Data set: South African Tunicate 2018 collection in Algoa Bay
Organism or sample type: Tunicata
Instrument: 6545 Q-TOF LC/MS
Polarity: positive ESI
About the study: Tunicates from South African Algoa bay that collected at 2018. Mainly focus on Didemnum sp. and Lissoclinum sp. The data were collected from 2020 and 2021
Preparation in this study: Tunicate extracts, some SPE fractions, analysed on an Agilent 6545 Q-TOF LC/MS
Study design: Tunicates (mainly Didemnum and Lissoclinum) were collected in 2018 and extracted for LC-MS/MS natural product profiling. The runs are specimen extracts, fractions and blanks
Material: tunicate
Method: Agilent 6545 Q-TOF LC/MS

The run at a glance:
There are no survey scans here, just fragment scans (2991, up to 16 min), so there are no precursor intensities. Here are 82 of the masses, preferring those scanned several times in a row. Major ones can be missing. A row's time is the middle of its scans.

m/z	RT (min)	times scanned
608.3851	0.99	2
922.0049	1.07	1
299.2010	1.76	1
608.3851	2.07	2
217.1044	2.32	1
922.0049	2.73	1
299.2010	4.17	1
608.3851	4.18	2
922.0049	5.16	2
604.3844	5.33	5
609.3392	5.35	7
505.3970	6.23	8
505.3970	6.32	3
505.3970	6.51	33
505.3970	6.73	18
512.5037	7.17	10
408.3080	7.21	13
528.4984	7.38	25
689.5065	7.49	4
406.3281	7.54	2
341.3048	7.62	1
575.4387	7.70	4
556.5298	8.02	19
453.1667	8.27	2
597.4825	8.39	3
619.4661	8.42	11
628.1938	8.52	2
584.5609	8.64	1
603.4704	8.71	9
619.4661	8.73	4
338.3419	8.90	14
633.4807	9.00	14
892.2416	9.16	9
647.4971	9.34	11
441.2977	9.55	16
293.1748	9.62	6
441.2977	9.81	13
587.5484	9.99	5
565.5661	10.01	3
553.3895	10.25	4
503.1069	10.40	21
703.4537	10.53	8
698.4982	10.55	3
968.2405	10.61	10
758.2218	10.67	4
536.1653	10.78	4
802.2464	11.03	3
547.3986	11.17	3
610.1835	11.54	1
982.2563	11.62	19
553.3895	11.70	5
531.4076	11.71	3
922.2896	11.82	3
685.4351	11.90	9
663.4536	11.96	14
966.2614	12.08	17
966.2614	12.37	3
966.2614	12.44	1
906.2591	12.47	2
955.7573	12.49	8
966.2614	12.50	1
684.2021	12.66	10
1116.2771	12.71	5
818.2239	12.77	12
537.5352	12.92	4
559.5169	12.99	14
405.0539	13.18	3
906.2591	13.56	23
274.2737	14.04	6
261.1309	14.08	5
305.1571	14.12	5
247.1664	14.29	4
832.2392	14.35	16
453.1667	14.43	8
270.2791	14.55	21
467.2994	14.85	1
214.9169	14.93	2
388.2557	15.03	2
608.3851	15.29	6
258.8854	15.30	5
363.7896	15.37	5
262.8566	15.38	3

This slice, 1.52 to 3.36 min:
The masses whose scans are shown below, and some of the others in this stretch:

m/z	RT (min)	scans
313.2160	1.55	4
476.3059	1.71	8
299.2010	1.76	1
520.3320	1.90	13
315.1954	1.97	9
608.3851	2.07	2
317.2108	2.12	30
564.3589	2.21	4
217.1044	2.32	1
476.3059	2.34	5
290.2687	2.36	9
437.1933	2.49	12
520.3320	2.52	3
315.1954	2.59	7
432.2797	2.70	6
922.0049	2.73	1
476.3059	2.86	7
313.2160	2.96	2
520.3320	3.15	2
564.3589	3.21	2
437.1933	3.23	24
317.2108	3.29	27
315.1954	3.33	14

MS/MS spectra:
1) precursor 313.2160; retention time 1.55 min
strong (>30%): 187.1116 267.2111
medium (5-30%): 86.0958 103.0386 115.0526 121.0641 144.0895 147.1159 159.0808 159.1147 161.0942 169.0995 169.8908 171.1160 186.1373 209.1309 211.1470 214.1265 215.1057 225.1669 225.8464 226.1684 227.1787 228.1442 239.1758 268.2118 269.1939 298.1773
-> The ion is C21H29O2+.
Possible structures for C21H28O2 [M+H]+ (probability): 9% Inonotusic acid, CC(=O)C12CCCC(C)(C)C1CC(=O)c1cc(C(C)C)ccc12; 4% CC1(C)CC2=C3C=CC4(C)C(CCC4(C)O)C3CCC2=CC1=O; 87% not listed
Assigned peaks: 267.2111 C20H27+ loss of CH2O2; 227.1787 C17H23+ loss of C4H6O2; 215.1057 C14H15O2+ loss of C7H14; 211.1470 C16H19+; 187.1116 C13H15O+; 171.1160 C13H15+; 159.0808 C11H11O+; 147.1159 C11H15+; 121.0641 C8H9O+

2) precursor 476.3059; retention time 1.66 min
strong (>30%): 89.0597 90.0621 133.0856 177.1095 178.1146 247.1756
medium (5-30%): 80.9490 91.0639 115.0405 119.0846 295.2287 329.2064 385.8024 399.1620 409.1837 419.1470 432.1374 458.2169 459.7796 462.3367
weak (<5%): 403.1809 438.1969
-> Likely decaethylene glycol, OCCOCCOCCOCCOCCOCCOCCOCCOCCOCCO (C20H42O11, [M+NH4]+).

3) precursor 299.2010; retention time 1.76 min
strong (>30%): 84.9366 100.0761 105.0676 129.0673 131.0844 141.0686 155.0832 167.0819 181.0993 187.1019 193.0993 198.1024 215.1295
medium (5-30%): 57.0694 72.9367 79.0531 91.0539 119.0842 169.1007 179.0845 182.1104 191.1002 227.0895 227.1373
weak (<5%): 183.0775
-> Tentative composition C20H27O2+. Some main peaks are unassigned, so the spectrum may be mixed.

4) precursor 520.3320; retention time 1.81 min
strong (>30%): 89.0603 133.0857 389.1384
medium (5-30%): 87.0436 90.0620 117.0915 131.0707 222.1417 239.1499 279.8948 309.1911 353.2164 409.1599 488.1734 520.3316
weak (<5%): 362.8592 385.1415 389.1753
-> Likely undecaethylene glycol, OCCOCCOCCOCCOCCOCCOCCOCCOCCOCCOCCO (C22H46O12, [M+NH4]+). Class: Organooxygen compounds.
Possible structures for C22H46O12 [M+NH4]+ (probability): 87% undecaethylene glycol, OCCOCCOCCOCCOCCOCCOCCOCCOCCOCCOCCO; 13% not listed
Assigned peaks: 520.3316 C22H50NO12+ (precursor); 239.1499 C10H23O6+ (piece *OCCOCCOCCOCCOCCO); 133.0857 C6H13O3+ (piece *CCOCCOCCO); 131.0707 C6H11O3+; 117.0915 C6H13O2+; 89.0603 C4H9O2+ (piece *CCOCCO); 87.0436 C4H7O2+

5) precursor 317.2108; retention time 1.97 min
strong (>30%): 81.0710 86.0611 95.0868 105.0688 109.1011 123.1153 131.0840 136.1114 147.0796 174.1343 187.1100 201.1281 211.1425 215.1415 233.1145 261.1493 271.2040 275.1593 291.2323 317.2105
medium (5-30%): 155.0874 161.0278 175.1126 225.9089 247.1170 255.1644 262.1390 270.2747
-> The ion is C20H29O3+.

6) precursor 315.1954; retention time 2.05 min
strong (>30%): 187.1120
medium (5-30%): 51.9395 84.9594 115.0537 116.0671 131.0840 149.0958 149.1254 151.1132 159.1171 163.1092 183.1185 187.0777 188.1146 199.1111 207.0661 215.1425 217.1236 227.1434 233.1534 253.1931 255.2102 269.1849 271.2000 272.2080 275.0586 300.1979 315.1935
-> Likely formula C20H26O3 ([M+H]+, ion C20H27O3+).

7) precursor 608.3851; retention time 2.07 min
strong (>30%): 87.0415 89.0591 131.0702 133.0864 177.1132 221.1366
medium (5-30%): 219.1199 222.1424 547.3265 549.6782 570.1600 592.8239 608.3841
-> Likely HO-PEG13-OH, OCCOCCOCCOCCOCCOCCOCCOCCOCCOCCOCCOCCOCCO (C26H54O14, [M+NH4]+). Class: Organooxygen compounds. This scan alone may not settle the call.
Possible structures for C26H54O14 [M+NH4]+ (probability): 72% HO-PEG13-OH, OCCOCCOCCOCCOCCOCCOCCOCCOCCOCCOCCOCCOCCO; 28% not listed
Assigned peaks: 608.3841 C26H58NO14+ (precursor); 133.0864 C6H13O3+ (piece *CCOCCOCCO); 131.0702 C6H11O3+; 89.0591 C4H9O2+ (piece *CCOCCO)

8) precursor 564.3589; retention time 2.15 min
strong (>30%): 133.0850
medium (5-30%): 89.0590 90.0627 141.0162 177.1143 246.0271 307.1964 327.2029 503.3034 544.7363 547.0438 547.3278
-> Likely dodecaethylene glycol, OCCOCCOCCOCCOCCOCCOCCOCCOCCOCCOCCOCCO (C24H50O13, [M+NH4]+).
Possible structures for C24H50O13 [M+NH4]+ (probability): 83% dodecaethylene glycol, OCCOCCOCCOCCOCCOCCOCCOCCOCCOCCOCCOCCO; 6% COC(COCCOCCOCCOCCOCCOCCOCCOCCOCCOCCO)OC; 3% OCCOCCOCCOCCOCCOCCCCOCCOCCOCCOCCOCCOO; 8% not listed
Assigned peaks: 503.3034 C22H47O12+ (piece *OCCOCCOCCOCCOCCOCCOCCOCCOCCOCCOCCO); 327.2029 C14H31O8+ (piece *OCCOCCOCCOCCOCCOCCOCCO); 133.0850 C6H13O3+ (piece *CCOCCOCCO); 89.0590 C4H9O2+ (piece *CCOCCO)

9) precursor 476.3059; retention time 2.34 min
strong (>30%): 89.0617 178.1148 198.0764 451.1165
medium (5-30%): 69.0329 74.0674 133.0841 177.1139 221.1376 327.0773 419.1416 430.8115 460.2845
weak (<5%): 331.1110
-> Tentative composition C20H46NO11+. Some main peaks are unassigned, so the spectrum may be mixed.

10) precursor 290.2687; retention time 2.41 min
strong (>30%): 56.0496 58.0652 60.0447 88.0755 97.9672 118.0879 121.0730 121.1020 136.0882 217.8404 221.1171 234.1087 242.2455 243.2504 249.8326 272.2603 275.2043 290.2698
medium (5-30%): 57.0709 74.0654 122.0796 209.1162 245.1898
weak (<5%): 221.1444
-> The ion is C16H36NO3+. This scan alone may not settle the call.

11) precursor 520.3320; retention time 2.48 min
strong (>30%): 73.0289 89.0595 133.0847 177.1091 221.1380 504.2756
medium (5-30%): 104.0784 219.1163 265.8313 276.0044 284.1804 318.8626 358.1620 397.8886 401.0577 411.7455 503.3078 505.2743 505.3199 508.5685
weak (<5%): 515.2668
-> The ion is C22H50NO12+.

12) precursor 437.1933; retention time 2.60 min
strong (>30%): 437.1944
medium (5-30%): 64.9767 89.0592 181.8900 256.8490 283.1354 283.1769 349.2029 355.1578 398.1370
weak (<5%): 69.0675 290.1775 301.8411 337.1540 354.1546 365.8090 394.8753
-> Tentative composition C24H30NaO6+. This scan alone may not settle the call.

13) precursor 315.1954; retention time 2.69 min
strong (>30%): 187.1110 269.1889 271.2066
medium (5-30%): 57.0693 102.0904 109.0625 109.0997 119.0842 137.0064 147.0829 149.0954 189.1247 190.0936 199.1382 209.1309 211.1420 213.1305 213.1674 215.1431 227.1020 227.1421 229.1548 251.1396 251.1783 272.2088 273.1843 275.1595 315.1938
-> Likely formula C20H26O3 ([M+H]+, ion C20H27O3+).
Possible structures for C20H26O3 [M+H]+ (probability): 18% CC(C)c1ccc2c(c1)C(=O)CC1C(C)(C(=O)O)CCCC21C; 8% CC(C)c1ccc2c(c1)C(=O)CC1C(C)(OC=O)CCCC21C; 74% not listed
Assigned peaks: 315.1938 C20H27O3+ (precursor); 273.1843 C18H25O2+ loss of C2H2O; 271.2066 C19H27O+ loss of CO2; 269.1889 C19H25O+ loss of CH2O2; 251.1783 C19H23+ loss of CH2O2 + H2O; 227.1421 C16H19O+ loss of C4H8O2; 215.1431 C15H19O+; 187.1110 C13H15O+; 149.0954 C10H13O+; 57.0693 C4H9+

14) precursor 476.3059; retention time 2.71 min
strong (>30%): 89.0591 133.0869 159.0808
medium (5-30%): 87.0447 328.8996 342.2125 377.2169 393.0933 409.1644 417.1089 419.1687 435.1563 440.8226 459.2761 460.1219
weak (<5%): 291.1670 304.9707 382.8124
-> The ion is C20H46NO11+.

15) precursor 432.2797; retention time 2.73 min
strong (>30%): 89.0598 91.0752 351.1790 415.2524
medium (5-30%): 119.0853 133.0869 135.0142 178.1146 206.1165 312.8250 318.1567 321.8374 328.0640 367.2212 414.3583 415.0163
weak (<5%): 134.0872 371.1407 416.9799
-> The ion is C18H42NO10+. This scan alone may not settle the call.
Assigned peaks: 415.2524 C18H39O10+ loss of NH3; 206.1165 C12H16NO2+; 119.0853 C9H11+; 91.0752 C4H11O2+; 89.0598 C4H9O2+

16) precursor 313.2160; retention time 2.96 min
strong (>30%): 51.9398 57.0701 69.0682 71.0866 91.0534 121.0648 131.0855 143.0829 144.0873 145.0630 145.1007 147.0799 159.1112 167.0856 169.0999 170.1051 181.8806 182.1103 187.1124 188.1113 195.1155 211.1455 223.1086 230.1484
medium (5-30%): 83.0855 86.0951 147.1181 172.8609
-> Low-mass fragments fit 145.1007 C11H13+, 131.0855 C10H11+, 121.0648 C8H9O+, 91.0534 C7H7+, 83.0855 C6H11+, 57.0701 C4H9+. Often a marker: 91.0534 (benzyl or tropylium); isomers are possible. Formula: undetermined. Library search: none.

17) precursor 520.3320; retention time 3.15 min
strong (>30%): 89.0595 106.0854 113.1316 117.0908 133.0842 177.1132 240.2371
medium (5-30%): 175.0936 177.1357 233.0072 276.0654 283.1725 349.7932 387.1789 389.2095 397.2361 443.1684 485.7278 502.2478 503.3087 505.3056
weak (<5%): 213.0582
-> The ion is C22H50NO12+.

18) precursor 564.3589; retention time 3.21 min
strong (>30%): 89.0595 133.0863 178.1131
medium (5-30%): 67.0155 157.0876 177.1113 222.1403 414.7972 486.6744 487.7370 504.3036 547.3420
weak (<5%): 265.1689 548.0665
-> The ion is C24H54NO13+. Class: Organooxygen compounds.
Assigned peaks: 504.3036 C21H46NO12+ loss of C3H8O; 222.1403 C17H18+•; 177.1113 C8H17O4+; 133.0863 C6H13O3+; 89.0595 C4H9O2+

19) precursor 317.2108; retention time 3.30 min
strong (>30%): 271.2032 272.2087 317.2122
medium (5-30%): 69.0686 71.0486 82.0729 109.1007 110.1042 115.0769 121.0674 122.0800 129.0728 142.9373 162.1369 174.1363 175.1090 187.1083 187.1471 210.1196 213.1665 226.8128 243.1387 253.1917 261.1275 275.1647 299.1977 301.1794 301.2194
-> Likely formula C20H28O3 ([M+H]+, ion C20H29O3+).

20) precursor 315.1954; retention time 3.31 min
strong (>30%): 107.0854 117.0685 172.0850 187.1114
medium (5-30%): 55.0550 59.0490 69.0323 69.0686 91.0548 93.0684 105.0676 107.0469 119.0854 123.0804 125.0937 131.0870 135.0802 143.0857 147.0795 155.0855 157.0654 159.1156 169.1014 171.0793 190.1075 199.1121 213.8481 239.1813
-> Likely formula C20H26O3 ([M+H]+, ion C20H27O3+).
Possible structures for C20H26O3 [M+H]+ (probability): 37% CC(C)c1ccc2c(c1)C(=O)CC1C(C)(C(=O)O)CCCC21C; 63% not listed
Assigned peaks: 199.1121 C14H15O+; 187.1114 C13H15O+; 171.0793 C12H11O+; 169.1014 C13H13+; 157.0654 C11H9O+; 155.0855 C12H11+; 147.0795 C10H11O+; 143.0857 C11H11+; 135.0802 C9H11O+; 123.0804 C8H11O+; 119.0854 C9H11+; 107.0854 C8H11+; 91.0548 C7H7+; 59.0490 C3H7O+; 55.0550 C4H7+

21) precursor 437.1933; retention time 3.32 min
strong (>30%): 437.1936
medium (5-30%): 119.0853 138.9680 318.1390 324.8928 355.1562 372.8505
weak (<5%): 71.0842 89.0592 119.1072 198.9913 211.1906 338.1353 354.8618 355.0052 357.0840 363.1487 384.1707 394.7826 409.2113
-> Tentative composition C24H30NaO6+. This scan alone may not settle the call.

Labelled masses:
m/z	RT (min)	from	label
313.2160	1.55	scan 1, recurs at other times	C21H29O2+ (perhaps background, or a peak's tail)
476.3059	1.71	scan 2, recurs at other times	likely decaethylene glycol, C20H42O11 [M+NH4]+, usually a lab contaminant (perhaps background, or a peak's tail)
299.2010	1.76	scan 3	tentatively C20H27O2+ (the spectrum may be mixed)
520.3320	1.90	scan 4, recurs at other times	likely undecaethylene glycol, C22H46O12 [M+NH4]+, usually a lab contaminant (perhaps background, or a peak's tail)
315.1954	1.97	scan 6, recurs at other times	probably C20H26O3 [M+H]+ (perhaps background, or a peak's tail)
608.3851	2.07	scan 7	likely HO-PEG13-OH, C26H54O14 [M+NH4]+, usually a lab contaminant
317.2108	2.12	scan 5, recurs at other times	probably C20H29O3+ (perhaps background, or a peak's tail)
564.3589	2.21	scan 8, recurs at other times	likely dodecaethylene glycol, C24H50O13 [M+NH4]+, usually a lab contaminant (perhaps background, or a peak's tail)
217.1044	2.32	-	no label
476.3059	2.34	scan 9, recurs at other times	tentatively C20H46NO11+ (the spectrum may be mixed) (perhaps background, or a peak's tail)
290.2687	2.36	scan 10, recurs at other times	probably C16H36NO3+ (perhaps background, or a peak's tail)
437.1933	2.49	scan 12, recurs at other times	tentatively C24H30NaO6+ (perhaps background, or a peak's tail)
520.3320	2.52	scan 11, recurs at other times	probably C22H50NO12+ (perhaps background, or a peak's tail)
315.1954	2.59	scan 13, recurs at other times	probably C20H26O3 [M+H]+ (perhaps background, or a peak's tail)
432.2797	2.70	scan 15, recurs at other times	probably C18H42NO10+ (perhaps background, or a peak's tail)
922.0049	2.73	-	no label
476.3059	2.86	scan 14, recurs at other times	probably C20H46NO11+ (perhaps background, or a peak's tail)
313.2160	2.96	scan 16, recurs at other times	no label (perhaps background, or a peak's tail)
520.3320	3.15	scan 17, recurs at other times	probably C22H50NO12+ (perhaps background, or a peak's tail)
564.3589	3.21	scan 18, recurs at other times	C24H54NO13+ (perhaps background, or a peak's tail)
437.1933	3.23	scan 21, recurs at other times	tentatively C24H30NaO6+ (perhaps background, or a peak's tail)
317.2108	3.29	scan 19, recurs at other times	probably C20H28O3 [M+H]+ (perhaps background, or a peak's tail)
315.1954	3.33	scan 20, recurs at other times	probably C20H26O3 [M+H]+ (perhaps background, or a peak's tail)